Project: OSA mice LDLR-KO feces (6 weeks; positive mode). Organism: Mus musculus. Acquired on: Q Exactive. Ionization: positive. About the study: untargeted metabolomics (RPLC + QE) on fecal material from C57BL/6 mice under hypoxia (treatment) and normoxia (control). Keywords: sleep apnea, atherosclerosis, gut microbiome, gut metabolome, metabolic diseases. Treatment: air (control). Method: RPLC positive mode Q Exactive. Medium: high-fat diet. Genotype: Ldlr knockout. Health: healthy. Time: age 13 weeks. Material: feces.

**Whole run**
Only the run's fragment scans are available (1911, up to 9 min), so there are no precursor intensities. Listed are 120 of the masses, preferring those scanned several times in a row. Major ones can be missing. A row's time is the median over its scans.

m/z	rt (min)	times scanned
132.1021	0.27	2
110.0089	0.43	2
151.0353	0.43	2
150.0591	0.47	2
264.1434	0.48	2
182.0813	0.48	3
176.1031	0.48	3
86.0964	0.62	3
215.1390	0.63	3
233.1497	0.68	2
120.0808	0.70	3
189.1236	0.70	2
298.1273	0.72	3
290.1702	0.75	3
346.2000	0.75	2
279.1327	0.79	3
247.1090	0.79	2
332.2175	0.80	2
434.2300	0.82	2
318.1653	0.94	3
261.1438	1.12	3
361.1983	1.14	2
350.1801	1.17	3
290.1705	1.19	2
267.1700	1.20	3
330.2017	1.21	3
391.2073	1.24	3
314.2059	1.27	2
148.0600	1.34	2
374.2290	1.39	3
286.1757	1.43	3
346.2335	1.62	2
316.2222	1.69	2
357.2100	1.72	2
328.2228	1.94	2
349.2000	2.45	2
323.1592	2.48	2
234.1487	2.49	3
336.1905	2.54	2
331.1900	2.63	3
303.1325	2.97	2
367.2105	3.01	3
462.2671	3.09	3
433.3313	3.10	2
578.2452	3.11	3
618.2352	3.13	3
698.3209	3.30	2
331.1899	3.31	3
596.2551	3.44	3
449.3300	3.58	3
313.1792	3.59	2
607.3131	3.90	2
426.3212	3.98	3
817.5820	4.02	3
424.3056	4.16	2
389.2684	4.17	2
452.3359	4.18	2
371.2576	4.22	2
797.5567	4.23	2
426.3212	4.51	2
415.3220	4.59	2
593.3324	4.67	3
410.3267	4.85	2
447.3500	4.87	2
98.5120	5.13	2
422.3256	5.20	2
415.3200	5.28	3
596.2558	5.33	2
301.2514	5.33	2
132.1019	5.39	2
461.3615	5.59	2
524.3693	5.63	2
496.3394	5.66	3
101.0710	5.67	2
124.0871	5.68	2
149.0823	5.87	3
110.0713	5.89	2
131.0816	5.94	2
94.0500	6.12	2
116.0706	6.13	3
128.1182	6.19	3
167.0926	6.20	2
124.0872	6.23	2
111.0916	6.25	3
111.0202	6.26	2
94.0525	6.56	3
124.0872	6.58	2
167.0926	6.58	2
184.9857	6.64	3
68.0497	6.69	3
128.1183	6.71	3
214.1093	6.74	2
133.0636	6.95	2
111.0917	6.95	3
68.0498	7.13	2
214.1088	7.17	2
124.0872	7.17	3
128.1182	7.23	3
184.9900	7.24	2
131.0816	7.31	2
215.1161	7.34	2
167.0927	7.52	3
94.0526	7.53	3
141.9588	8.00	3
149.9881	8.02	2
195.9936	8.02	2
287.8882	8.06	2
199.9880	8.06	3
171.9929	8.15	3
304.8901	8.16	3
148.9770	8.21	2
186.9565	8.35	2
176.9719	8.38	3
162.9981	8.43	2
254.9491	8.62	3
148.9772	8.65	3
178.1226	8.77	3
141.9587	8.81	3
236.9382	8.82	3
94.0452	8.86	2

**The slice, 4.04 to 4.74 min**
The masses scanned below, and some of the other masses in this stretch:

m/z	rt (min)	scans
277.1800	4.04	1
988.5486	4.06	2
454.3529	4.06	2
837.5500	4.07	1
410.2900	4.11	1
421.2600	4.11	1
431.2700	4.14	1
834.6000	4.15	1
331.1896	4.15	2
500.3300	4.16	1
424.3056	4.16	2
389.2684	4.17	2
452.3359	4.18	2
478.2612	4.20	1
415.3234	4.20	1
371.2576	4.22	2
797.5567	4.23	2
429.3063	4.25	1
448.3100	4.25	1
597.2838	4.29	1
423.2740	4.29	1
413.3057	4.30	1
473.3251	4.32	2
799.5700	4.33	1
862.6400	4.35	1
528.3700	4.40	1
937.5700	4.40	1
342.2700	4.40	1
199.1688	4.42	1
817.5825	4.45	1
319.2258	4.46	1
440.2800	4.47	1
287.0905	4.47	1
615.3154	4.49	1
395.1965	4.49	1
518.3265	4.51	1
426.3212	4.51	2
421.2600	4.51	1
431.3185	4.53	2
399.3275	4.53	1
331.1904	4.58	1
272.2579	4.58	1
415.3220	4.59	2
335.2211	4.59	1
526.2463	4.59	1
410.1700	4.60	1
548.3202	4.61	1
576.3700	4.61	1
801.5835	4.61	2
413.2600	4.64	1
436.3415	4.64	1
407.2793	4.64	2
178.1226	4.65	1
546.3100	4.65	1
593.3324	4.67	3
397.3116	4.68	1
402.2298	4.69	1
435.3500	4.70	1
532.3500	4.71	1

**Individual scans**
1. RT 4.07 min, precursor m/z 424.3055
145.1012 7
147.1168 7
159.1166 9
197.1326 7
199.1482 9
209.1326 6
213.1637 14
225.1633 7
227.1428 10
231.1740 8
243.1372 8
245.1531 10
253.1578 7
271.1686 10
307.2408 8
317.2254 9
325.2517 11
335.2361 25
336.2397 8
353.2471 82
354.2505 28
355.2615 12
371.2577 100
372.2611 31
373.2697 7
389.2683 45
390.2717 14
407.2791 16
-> Likely 3-alpha-7-beta-12-keto, CC(CCC(=O)O)C1CCC2C3C(O)CC4CC(O)CCC4(C)C3CC(=O)C12C or a close isomer (C24H38O5, [M+NH4]+). Likely class: Steroids and steroid derivatives.
Peaks: 145.1012 = C11H13+; 147.1168 = C11H15+; 159.1166 = C12H15+; 197.1326 = C15H17+; 199.1482 = C15H19+; 209.1326 = C16H17+; 213.1637 = C16H21+; 225.1633 = C17H21+; 227.1428 = C16H19O+; 231.1740 = C16H23O+; 307.2408 = C23H31+; 325.2517 = C23H33O+; 335.2361 = C24H31O+; 353.2471 = C24H33O2+; 371.2577 = C24H35O3+ loss of 2 H2O + NH3; 389.2683 = C24H37O4+ loss of H2O + NH3; 407.2791 = C24H39O5+ loss of NH3
Ranked candidates for C24H38O5 [M+NH4]+: 3-alpha-7-beta-12-keto, CC(CCC(=O)O)C1CCC2C3C(O)CC4CC(O)CCC4(C)C3CC(=O)C12C (0.46); CC(CCC(=O)O)C1CCC2C3C(=O)C(O)C4CC(O)CCC4(C)C3CCC12C (0.05); 3alpha,12beta-Dihydroxy-11-oxo-5beta-cholan-24-oic Acid, CC(CCC(=O)O)C1CCC2C3CCC4CC(O)CCC4(C)C3C(=O)C(O)C12C (0.04); CC(CCC(=O)O)C1CCC2C3OC(=O)CC4CC(O)CCC4(C)C3CCC12C (0.03); CC(CCC(=O)O)C1CC(=O)C2C3CCC4CC(O)CCC4(C)C3CC(O)C12C (0.03); other (0.39)

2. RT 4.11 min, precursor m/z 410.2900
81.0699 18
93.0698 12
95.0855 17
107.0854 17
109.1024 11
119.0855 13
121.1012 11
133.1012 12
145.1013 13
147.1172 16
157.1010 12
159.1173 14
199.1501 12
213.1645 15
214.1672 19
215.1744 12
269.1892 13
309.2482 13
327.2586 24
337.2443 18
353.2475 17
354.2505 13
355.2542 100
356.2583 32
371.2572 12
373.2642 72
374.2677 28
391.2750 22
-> Ion formula probably C23H40NO5+. This scan alone may not settle the call.

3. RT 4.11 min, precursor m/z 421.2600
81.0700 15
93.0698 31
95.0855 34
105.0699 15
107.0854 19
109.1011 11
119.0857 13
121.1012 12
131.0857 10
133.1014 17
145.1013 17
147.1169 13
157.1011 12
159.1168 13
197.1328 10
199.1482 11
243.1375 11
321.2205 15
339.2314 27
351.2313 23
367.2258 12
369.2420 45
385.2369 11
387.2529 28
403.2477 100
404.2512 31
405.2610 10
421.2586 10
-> Composition C24H37O6+; not identified further. Likely class: Steroids and steroid derivatives.
Peaks: 81.0700 = C6H9+; 93.0698 = C7H9+; 95.0855 = C7H11+; 105.0699 = C8H9+; 107.0854 = C8H11+; 109.1011 = C8H13+; 119.0857 = C9H11+; 121.1012 = C9H13+; 131.0857 = C10H11+; 133.1014 = C10H13+; 145.1013 = C11H13+; 147.1169 = C11H15+; 157.1011 = C12H13+; 159.1168 = C12H15+; 197.1328 = C15H17+; 199.1482 = C15H19+; 243.1375 = C16H19O2+; 321.2205 = C23H29O+; 339.2314 = C23H31O2+; 367.2258 = C24H31O3+ loss of 3 H2O; 385.2369 = C24H33O4+ loss of 2 H2O; 403.2477 = C24H35O5+ loss of H2O; 421.2586 = precursor

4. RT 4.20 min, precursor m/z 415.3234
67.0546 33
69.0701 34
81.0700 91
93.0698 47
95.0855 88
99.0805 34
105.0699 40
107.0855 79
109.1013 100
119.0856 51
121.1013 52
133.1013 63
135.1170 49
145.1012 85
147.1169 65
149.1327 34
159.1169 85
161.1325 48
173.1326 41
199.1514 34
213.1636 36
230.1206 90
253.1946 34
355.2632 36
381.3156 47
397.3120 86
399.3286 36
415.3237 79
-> Composition C27H43O3+; not identified further.
Peaks: 67.0546 = C5H7+; 69.0701 = C5H9+; 81.0700 = C6H9+; 93.0698 = C7H9+; 95.0855 = C7H11+; 99.0805 = C6H11O+; 105.0699 = C8H9+; 107.0855 = C8H11+; 109.1013 = C8H13+; 119.0856 = C9H11+; 121.1013 = C9H13+; 133.1013 = C10H13+; 135.1170 = C10H15+; 145.1012 = C11H13+; 147.1169 = C11H15+; 149.1327 = C11H17+; 159.1169 = C12H15+; 161.1325 = C12H17+; 173.1326 = C13H17+; 213.1636 = C16H21+; 253.1946 = C19H25+; 355.2632 = C24H35O2+ loss of C3H8O; 397.3120 = C27H41O2+ loss of H2O; 415.3237 = precursor

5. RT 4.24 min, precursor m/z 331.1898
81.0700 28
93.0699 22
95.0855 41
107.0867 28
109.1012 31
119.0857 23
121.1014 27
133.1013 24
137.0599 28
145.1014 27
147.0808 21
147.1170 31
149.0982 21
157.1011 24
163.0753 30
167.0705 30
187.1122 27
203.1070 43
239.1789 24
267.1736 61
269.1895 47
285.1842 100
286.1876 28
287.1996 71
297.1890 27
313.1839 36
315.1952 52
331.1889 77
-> Composition C20H27O4+; not identified further.
Peaks: 81.0700 = C6H9+; 93.0699 = C7H9+; 95.0855 = C7H11+; 107.0867 = C8H11+; 109.1012 = C8H13+; 119.0857 = C9H11+; 121.1014 = C9H13+; 133.1013 = C10H13+; 137.0599 = C8H9O2+; 145.1014 = C11H13+; 147.0808 = C10H11O+; 147.1170 = C11H15+; 157.1011 = C12H13+; 163.0753 = C10H11O2+; 167.0705 = C9H11O3+; 187.1122 = C13H15O+; 203.1070 = C13H15O2+; 239.1789 = C18H23+ loss of C2H4O4; 267.1736 = C19H23O+ loss of CH2O2 + H2O; 269.1895 = C19H25O+ loss of CH2O3; 285.1842 = C19H25O2+ loss of CH2O2; 287.1996 = C19H27O2+ loss of CO2; 331.1889 = precursor

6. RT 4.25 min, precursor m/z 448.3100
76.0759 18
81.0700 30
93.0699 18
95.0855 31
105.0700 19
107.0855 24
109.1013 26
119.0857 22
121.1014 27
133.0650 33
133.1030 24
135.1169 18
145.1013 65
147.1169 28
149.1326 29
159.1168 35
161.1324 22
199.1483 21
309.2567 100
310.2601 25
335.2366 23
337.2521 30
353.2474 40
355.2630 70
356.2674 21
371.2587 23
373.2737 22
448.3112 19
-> Small ions: 161.1324 C12H17+, 159.1168 C12H15+, 149.1326 C11H17+, 147.1169 C11H15+, 145.1013 C11H13+, 135.1169 C10H15+, 121.1014 C9H13+, 119.0857 C9H11+, 109.1013 C8H13+, 107.0855 C8H11+, 105.0700 C8H9+, 95.0855 C7H11+, 93.0699 C7H9+, 81.0700 C6H9+, 76.0759 C3H10NO+. No confident formula. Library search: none.

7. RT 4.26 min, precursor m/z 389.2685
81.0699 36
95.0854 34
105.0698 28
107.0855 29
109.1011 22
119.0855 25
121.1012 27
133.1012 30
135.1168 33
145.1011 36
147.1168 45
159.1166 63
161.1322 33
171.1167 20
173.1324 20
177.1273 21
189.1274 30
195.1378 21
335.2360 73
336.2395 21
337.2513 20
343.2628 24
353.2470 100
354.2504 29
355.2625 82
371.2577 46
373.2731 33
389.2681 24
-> Appears at about the same time as scan 1, and the two masses fit one molecule, C24H38O5, as [M+NH4]+ there and [M+H-H2O]+ here. So this ion is probably C24H37O4+.
Peaks: 81.0699 = C6H9+; 95.0854 = C7H11+; 105.0698 = C8H9+; 107.0855 = C8H11+; 109.1011 = C8H13+; 119.0855 = C9H11+; 121.1012 = C9H13+; 133.1012 = C10H13+; 135.1168 = C10H15+; 145.1011 = C11H13+; 147.1168 = C11H15+; 159.1166 = C12H15+; 161.1322 = C12H17+; 171.1167 = C13H15+; 173.1324 = C13H17+; 177.1273 = C12H17O+; 189.1274 = C13H17O+; 195.1378 = C12H19O2+; 335.2360 = C24H31O+ loss of 3 H2O; 343.2628 = C23H35O2+ loss of CH2O2; 353.2470 = C24H33O2+ loss of 2 H2O; 371.2577 = C24H35O3+ loss of H2O; 389.2681 = precursor

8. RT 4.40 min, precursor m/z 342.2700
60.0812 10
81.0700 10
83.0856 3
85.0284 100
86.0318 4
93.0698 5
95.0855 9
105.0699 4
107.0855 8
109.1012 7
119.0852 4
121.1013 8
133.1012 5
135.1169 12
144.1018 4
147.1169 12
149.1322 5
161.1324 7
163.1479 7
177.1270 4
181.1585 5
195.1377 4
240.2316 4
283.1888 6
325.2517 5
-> Small ions: 135.1169 C10H15+, 133.1012 C10H13+, 121.1013 C9H13+, 109.1012 C8H13+, 107.0855 C8H11+, 95.0855 C7H11+, 85.0284 C4H5O2+, 81.0700 C6H9+, 60.0812 C3H10N+. Possible markers: 85.0284 (the acylcarnitine marker). No confident formula. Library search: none.

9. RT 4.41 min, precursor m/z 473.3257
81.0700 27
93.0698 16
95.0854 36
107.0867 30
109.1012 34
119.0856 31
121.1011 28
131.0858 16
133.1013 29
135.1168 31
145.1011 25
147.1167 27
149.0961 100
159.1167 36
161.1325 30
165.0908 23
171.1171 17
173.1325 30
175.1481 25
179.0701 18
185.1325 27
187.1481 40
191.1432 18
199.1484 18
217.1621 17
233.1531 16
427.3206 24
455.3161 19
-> Level 3: related to the [M+H-H2O]+ ion of Asiatic Acid, CC1CCC2(C(=O)O)CCC3(C)C(=CCC4C5(C)CC(O)C(O)C(C)(CO)C5CCC43C)C2C1C, with +O -CH2 (+1.9793 Da). That gives C29H45O5+. The formula is firmer than the structure.
Peaks: 81.0700 = C6H9+; 93.0698 = C7H9+; 95.0854 = C7H11+; 107.0867 = C8H11+; 109.1012 = C8H13+; 119.0856 = C9H11+; 121.1011 = C9H13+; 131.0858 = C10H11+; 133.1013 = C10H13+; 135.1168 = C10H15+; 145.1011 = C11H13+; 147.1167 = C11H15+; 149.0961 = C10H13O+; 159.1167 = C12H15+; 161.1325 = C12H17+; 171.1171 = C13H15+; 173.1325 = C13H17+; 175.1481 = C13H19+; 187.1481 = C14H19+; 191.1432 = C13H19O+; 199.1484 = C15H19+; 427.3206 = C28H43O3+ loss of CH2O2; 455.3161 = C29H43O4+ loss of H2O

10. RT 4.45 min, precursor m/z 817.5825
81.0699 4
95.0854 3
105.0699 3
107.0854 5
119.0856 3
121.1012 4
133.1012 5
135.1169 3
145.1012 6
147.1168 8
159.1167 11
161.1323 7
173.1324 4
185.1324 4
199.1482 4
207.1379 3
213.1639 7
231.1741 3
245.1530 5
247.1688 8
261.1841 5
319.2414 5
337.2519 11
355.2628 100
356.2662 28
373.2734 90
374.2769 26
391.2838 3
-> Composition C48H81O10+; not identified further. Likely class: Steroids and steroid derivatives.
Peaks: 107.0854 = C8H11+; 121.1012 = C9H13+; 133.1012 = C10H13+; 145.1012 = C11H13+; 147.1168 = C11H15+; 159.1167 = C12H15+; 161.1323 = C12H17+; 199.1482 = C15H19+; 213.1639 = C16H21+; 245.1530 = C16H21O2+; 247.1688 = C16H23O2+; 261.1841 = C17H25O2+; 319.2414 = C24H31+; 337.2519 = C24H33O+; 355.2628 = C24H35O2+; 373.2734 = C24H37O3+

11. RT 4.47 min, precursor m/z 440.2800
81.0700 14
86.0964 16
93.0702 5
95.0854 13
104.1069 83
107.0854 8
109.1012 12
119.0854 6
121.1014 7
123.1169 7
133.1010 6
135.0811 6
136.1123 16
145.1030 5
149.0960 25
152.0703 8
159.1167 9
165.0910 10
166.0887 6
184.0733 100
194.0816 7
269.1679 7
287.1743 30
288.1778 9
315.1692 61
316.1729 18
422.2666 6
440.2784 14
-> Probably LPC 12:0, C20H42NO7P, as [M+H]+.
Peaks: 81.0700 = C6H9+; 86.0964 = C5H12N+; 93.0702 = C7H9+; 95.0854 = C7H11+; 104.1069 = C5H14NO+; 107.0854 = C8H11+; 109.1012 = C8H13+; 119.0854 = C9H11+; 121.1014 = C9H13+; 123.1169 = C9H15+; 133.1010 = C10H13+; 135.0811 = C9H11O+; 136.1123 = C9H14N+; 149.0960 = C10H13O+; 152.0703 = C8H10NO2+; 159.1167 = C12H15+; 165.0910 = C10H13O2+; 184.0733 = C5H15NO4P+; 194.0816 = C10H12NO3+; 422.2666 = C20H41NO6P+ loss of H2O; 440.2784 = precursor

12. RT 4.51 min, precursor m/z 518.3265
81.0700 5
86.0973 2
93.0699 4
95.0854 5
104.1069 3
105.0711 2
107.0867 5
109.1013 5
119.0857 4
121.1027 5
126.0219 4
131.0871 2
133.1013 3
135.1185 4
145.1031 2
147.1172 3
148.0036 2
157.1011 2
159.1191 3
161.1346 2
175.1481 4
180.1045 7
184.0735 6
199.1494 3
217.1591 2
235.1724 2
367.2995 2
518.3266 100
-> LPC 18:3, C26H48NO7P, [M+H]+; lysophosphatidylcholine by its class-specific fragments. The chain is known only by its carbons and double bonds.
Peaks: 81.0700 = C6H9+; 86.0973 = C5H12N+; 93.0699 = C7H9+; 95.0854 = C7H11+; 104.1069 = C5H14NO+; 105.0711 = C8H9+; 107.0867 = C8H11+; 109.1013 = C8H13+; 119.0857 = C9H11+; 133.1013 = C10H13+; 147.1172 = C11H15+; 157.1011 = C12H13+; 175.1481 = C13H19+; 184.0735 = C5H15NO4P+; 199.1494 = C15H19+; 217.1591 = C15H21O+; 518.3266 = precursor

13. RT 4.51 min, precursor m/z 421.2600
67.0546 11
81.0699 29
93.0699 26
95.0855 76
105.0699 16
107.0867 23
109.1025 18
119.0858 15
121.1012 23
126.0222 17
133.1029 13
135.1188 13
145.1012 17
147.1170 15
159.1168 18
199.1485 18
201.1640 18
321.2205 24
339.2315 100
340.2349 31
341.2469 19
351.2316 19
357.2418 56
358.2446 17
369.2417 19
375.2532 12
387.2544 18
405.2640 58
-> Composition C24H37O6+; not identified further. Likely class: Steroids and steroid derivatives.
Peaks: 67.0546 = C5H7+; 81.0699 = C6H9+; 93.0699 = C7H9+; 95.0855 = C7H11+; 105.0699 = C8H9+; 107.0867 = C8H11+; 119.0858 = C9H11+; 121.1012 = C9H13+; 145.1012 = C11H13+; 147.1170 = C11H15+; 159.1168 = C12H15+; 199.1485 = C15H19+; 201.1640 = C15H21+; 321.2205 = C23H29O+; 339.2315 = C23H31O2+; 341.2469 = C23H33O2+ loss of CH4O4; 357.2418 = C23H33O3+ loss of CH2O2 + H2O; 375.2532 = C23H35O4+ loss of CH2O2

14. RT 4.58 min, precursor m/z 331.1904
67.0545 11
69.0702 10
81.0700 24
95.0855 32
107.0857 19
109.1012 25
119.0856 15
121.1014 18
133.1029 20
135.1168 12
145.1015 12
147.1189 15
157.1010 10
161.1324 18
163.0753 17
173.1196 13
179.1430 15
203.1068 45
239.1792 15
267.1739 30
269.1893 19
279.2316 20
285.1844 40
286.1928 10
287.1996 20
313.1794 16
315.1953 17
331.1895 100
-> Composition C20H27O4+; not identified further.
Peaks: 67.0545 = C5H7+; 69.0702 = C5H9+; 81.0700 = C6H9+; 95.0855 = C7H11+; 107.0857 = C8H11+; 109.1012 = C8H13+; 119.0856 = C9H11+; 121.1014 = C9H13+; 135.1168 = C10H15+; 145.1015 = C11H13+; 157.1010 = C12H13+; 161.1324 = C12H17+; 163.0753 = C10H11O2+; 179.1430 = C12H19O+; 203.1068 = C13H15O2+; 239.1792 = C18H23+ loss of C2H4O4; 267.1739 = C19H23O+ loss of CH2O2 + H2O; 269.1893 = C19H25O+ loss of CH2O3; 285.1844 = C19H25O2+ loss of CH2O2; 286.1928 = C19H26O2+•; 287.1996 = C19H27O2+ loss of CO2; 313.1794 = C20H25O3+ loss of H2O; 331.1895 = precursor
Ranked candidates for C20H26O4 [M+H]+: C=C1CCC2C(C)(C(=O)O)CCCC2(C)C1C=C1OC(=O)C=C1C (0.08); CC1C2=CC(=O)OC2=CC2C1CCC1C(C)(C(=O)O)CCCC21C (0.05); other (0.87)

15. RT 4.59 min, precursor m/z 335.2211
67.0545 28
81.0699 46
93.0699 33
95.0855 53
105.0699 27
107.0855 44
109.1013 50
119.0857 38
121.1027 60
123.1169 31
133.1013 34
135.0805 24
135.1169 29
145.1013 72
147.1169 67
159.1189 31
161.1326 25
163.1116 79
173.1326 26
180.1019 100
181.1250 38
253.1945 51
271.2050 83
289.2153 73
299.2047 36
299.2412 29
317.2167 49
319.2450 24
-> C20H31O4+; most likely C20H30O4 as [M+H]+. No structure assigned.
Peaks: 67.0545 = C5H7+; 81.0699 = C6H9+; 93.0699 = C7H9+; 95.0855 = C7H11+; 105.0699 = C8H9+; 107.0855 = C8H11+; 109.1013 = C8H13+; 119.0857 = C9H11+; 123.1169 = C9H15+; 133.1013 = C10H13+; 135.0805 = C9H11O+; 135.1169 = C10H15+; 145.1013 = C11H13+; 147.1169 = C11H15+; 161.1326 = C12H17+; 163.1116 = C11H15O+; 173.1326 = C13H17+; 253.1945 = C19H25+; 271.2050 = C19H27O+ loss of CH2O2 + H2O; 289.2153 = C19H29O2+ loss of CH2O2
Ranked candidates for C20H30O4 [M+H]+: C=CC1(C)CC(O)C2(CCC3C(C)(C(=O)O)CCCC3(C)C2=O)C1 (0.13); CC1(C(=O)O)CCCC2(C)C3CCC4CC3(CCC12)CC4C(=O)O (0.06); CC(C)C1=CC23CCC4C(C)(C(=O)O)CCCC4(C)C2CC1OO3 (0.05); CC1C(=O)C23CCC4C(C)(C(=O)O)CCCC4(C)C2(O)CCC1C3 (0.04); Agathic acid, C=C1CCC2C(C)(C(=O)O)CCCC2(C)C1CCC(C)=CC(=O)O (0.03); other (0.69)

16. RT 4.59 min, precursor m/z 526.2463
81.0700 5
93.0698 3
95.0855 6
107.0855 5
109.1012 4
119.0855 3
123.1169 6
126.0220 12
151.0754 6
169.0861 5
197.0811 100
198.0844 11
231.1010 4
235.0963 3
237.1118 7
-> Small ions: 123.1169 C9H15+, 107.0855 C8H11+, 95.0855 C7H11+, 81.0700 C6H9+. No confident formula. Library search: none.

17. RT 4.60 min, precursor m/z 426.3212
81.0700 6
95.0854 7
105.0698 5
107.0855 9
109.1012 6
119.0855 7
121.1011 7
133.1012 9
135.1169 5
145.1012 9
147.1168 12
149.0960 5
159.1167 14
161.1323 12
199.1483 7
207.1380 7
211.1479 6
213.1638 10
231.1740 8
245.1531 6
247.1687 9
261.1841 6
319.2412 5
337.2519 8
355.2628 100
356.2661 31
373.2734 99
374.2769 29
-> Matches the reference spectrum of cholic acid. Formula C24H40O5, ion [M+NH4]+, structure CC(CCC(=O)O)C1CCC2C3C(O)CC4CC(O)CCC4(C)C3CC(O)C12C. Isomers are not excluded. (Lipids and lipid-like molecules > Steroids and steroid derivatives).
Peaks: 81.0700 = C6H9+; 95.0854 = C7H11+; 105.0698 = C8H9+; 107.0855 = C8H11+; 119.0855 = C9H11+; 121.1011 = C9H13+; 133.1012 = C10H13+; 135.1169 = C10H15+; 145.1012 = C11H13+; 147.1168 = C11H15+; 159.1167 = C12H15+; 161.1323 = C12H17+; 199.1483 = C15H19+; 213.1638 = C16H21+; 337.2519 = C24H33O+; 355.2628 = C24H35O2+; 373.2734 = C24H37O3+ loss of 2 H2O + NH3

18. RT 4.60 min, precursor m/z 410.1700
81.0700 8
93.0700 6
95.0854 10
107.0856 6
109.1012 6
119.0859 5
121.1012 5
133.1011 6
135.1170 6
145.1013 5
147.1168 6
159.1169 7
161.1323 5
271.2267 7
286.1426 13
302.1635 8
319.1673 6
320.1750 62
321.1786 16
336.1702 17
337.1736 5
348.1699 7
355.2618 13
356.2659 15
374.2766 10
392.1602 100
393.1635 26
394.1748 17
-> C20H23F3N3O3+ fits the precursor's mass; [M+H]+ of C20H22F3N3O3. Structure not assigned.
Peaks: 81.0700 = C6H9+; 95.0854 = C7H11+; 109.1012 = C8H13+; 161.1323 = C12H17+; 392.1602 = C20H21F3N3O2+ loss of H2O

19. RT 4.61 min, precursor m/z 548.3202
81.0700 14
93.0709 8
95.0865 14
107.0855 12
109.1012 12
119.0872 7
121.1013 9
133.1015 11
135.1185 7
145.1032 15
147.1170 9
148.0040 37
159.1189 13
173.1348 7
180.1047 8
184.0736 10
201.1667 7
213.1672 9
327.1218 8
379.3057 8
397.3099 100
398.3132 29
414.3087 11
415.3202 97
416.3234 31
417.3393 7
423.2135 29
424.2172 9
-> Ion formula probably C27H50NO8S+. This scan alone may not settle the call.

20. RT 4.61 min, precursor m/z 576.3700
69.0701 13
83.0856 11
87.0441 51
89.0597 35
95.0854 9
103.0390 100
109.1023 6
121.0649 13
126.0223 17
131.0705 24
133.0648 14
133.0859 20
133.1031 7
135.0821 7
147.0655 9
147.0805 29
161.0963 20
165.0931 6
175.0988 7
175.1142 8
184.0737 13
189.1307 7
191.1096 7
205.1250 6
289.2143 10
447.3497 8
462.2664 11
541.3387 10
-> C29H54NO10+; most likely C29H50O10 as [M+NH4]+. No structure assigned.
Peaks: 69.0701 = C5H9+; 83.0856 = C6H11+; 87.0441 = C4H7O2+; 89.0597 = C4H9O2+; 95.0854 = C7H11+; 103.0390 = C4H7O3+; 109.1023 = C8H13+; 121.0649 = C8H9O+; 131.0705 = C6H11O3+; 133.0648 = C9H9O+; 133.0859 = C6H13O3+; 147.0655 = C6H11O4+; 147.0805 = C10H11O+; 161.0963 = C11H13O+; 289.2143 = C19H29O2+; 447.3497 = C28H47O4+; 462.2664 = C22H40NO9+; 541.3387 = C29H49O9+ loss of H2O + NH3

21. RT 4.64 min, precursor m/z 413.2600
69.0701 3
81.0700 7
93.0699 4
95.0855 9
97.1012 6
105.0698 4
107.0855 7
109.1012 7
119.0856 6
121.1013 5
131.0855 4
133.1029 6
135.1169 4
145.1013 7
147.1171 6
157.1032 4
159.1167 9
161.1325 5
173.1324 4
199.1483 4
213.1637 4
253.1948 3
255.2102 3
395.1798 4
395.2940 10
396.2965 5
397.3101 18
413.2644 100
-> Small ions: 173.1324 C13H17+, 161.1325 C12H17+, 159.1167 C12H15+, 147.1171 C11H15+, 145.1013 C11H13+, 135.1169 C10H15+, 131.0855 C10H11+, 121.1013 C9H13+, 119.0856 C9H11+, 109.1012 C8H13+, 107.0855 C8H11+, 105.0698 C8H9+, 97.1012 C7H13+, 95.0855 C7H11+, 93.0699 C7H9+, 81.0700 C6H9+, 69.0701 C5H9+. No confident formula. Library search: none.

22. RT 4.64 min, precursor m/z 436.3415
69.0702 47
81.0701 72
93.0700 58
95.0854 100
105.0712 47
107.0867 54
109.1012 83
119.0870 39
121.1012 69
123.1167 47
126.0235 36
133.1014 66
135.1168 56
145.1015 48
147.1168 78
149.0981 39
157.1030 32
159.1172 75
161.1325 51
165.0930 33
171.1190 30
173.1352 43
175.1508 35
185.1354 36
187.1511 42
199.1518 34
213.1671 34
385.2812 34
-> Ion formula probably C26H46NO4+. Likely class: Steroids and steroid derivatives. This scan alone may not settle the call.
Peaks: 69.0702 = C5H9+; 81.0701 = C6H9+; 93.0700 = C7H9+; 95.0854 = C7H11+; 107.0867 = C8H11+; 109.1012 = C8H13+; 121.1012 = C9H13+; 123.1167 = C9H15+; 133.1014 = C10H13+; 135.1168 = C10H15+; 145.1015 = C11H13+; 147.1168 = C11H15+; 159.1172 = C12H15+; 161.1325 = C12H17+

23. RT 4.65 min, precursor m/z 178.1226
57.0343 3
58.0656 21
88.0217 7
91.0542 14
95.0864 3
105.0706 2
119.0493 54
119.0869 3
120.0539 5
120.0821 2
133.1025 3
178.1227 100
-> Composition C11H16NO+; not identified further.
Peaks: 57.0343 = C3H5O+; 58.0656 = C3H8N+; 91.0542 = C7H7+ loss of C4H9NO; 95.0864 = C7H11+ loss of C4H5NO; 119.0493 = C8H7O+ loss of C3H9N; 178.1227 = precursor
Ranked candidates for C11H16NO [M]+: (3-formylphenyl)methyl-trimethylazanium, C[N+](C)(C)Cc1cccc(C=O)c1 (0.23); (2-formylphenyl)methyl-trimethylazanium, C[N+](C)(C)Cc1ccccc1C=O (0.23); trimethyl(phenacyl)azanium, C[N+](C)(C)CC(=O)c1ccccc1 (0.16); (4-formylphenyl)methyl-trimethylazanium, C[N+](C)(C)Cc1ccc(C=O)cc1 (0.04); other (0.34)

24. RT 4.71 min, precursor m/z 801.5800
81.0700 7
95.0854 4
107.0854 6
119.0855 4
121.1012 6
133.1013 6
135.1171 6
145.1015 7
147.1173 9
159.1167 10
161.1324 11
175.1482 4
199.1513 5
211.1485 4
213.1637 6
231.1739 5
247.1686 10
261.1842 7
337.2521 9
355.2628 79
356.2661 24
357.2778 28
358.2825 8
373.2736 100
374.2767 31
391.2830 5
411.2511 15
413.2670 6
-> Small ions: 161.1324 C12H17+, 159.1167 C12H15+, 147.1173 C11H15+, 145.1015 C11H13+, 135.1171 C10H15+, 133.1013 C10H13+, 121.1012 C9H13+, 107.0854 C8H11+, 81.0700 C6H9+. No confident formula. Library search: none.

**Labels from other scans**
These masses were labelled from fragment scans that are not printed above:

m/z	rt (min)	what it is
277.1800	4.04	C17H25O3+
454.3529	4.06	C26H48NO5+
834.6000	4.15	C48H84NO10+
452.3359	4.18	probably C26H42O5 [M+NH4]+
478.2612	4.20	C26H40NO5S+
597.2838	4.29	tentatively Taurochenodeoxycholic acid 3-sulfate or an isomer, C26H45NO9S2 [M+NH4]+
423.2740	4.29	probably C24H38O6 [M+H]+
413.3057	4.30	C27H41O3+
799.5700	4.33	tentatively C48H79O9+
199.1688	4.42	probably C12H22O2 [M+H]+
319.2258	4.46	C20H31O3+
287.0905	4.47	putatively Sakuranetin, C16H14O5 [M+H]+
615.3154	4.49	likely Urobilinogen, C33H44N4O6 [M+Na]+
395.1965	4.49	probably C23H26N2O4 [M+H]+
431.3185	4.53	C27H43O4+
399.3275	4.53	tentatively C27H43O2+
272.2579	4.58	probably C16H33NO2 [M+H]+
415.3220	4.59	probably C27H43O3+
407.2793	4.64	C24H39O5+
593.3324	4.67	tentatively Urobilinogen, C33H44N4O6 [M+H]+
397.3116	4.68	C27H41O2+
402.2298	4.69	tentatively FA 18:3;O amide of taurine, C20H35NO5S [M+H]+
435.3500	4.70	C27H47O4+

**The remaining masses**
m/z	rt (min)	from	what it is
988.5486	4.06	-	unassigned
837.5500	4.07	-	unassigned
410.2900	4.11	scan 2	tentatively C23H40NO5+
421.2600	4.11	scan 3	C24H37O6+
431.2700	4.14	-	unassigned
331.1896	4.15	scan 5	C20H27O4+
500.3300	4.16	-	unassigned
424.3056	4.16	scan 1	likely 3-alpha-7-beta-12-keto or an isomer, C24H38O5 [M+NH4]+
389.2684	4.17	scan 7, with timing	probably [M+H-H2O]+ of the molecule that gives 424.3056 (likely 3-alpha-7-beta-12-keto or an isomer)
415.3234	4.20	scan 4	C27H43O3+
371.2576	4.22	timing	probably [M+H-2H2O]+ of the molecule that gives 424.3056 (likely 3-alpha-7-beta-12-keto or an isomer)
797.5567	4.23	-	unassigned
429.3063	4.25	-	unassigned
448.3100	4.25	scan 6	unassigned
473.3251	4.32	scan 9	C29H45O5+
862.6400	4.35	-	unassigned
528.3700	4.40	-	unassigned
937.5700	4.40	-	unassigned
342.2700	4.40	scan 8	unassigned
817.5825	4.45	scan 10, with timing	probably [2M+H]+ of the molecule that gives 426.3212 (putatively cholic acid)
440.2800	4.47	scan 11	likely LPC 12:0, C20H42NO7P [M+H]+, often an added standard
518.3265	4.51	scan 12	LPC 18:3, C26H48NO7P [M+H]+
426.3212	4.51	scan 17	putatively cholic acid, C24H40O5 [M+NH4]+
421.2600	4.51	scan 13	C24H37O6+
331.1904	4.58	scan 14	C20H27O4+
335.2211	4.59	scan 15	probably C20H30O4 [M+H]+
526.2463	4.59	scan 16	unassigned
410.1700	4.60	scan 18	probably C20H22F3N3O3 [M+H]+
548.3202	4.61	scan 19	tentatively C27H50NO8S+
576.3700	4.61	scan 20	probably C29H50O10 [M+NH4]+
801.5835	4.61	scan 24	unassigned
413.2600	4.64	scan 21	unassigned
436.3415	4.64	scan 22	tentatively C26H46NO4+
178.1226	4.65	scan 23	C11H16NO+
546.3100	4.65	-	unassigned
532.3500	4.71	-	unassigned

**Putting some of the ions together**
- At 4.16 min, 3 masses probably come from one molecule, likely 3-alpha-7-beta-12-keto or an isomer (C24H38O5): 424.3056 [M+NH4]+, 389.2684 [M+H-H2O]+ and 371.2576 [M+H-2H2O]+.
- At 4.51 min, 2 masses probably come from one molecule, putatively cholic acid (C24H40O5): 426.3212 [M+NH4]+ and 817.5825 [2M+H]+.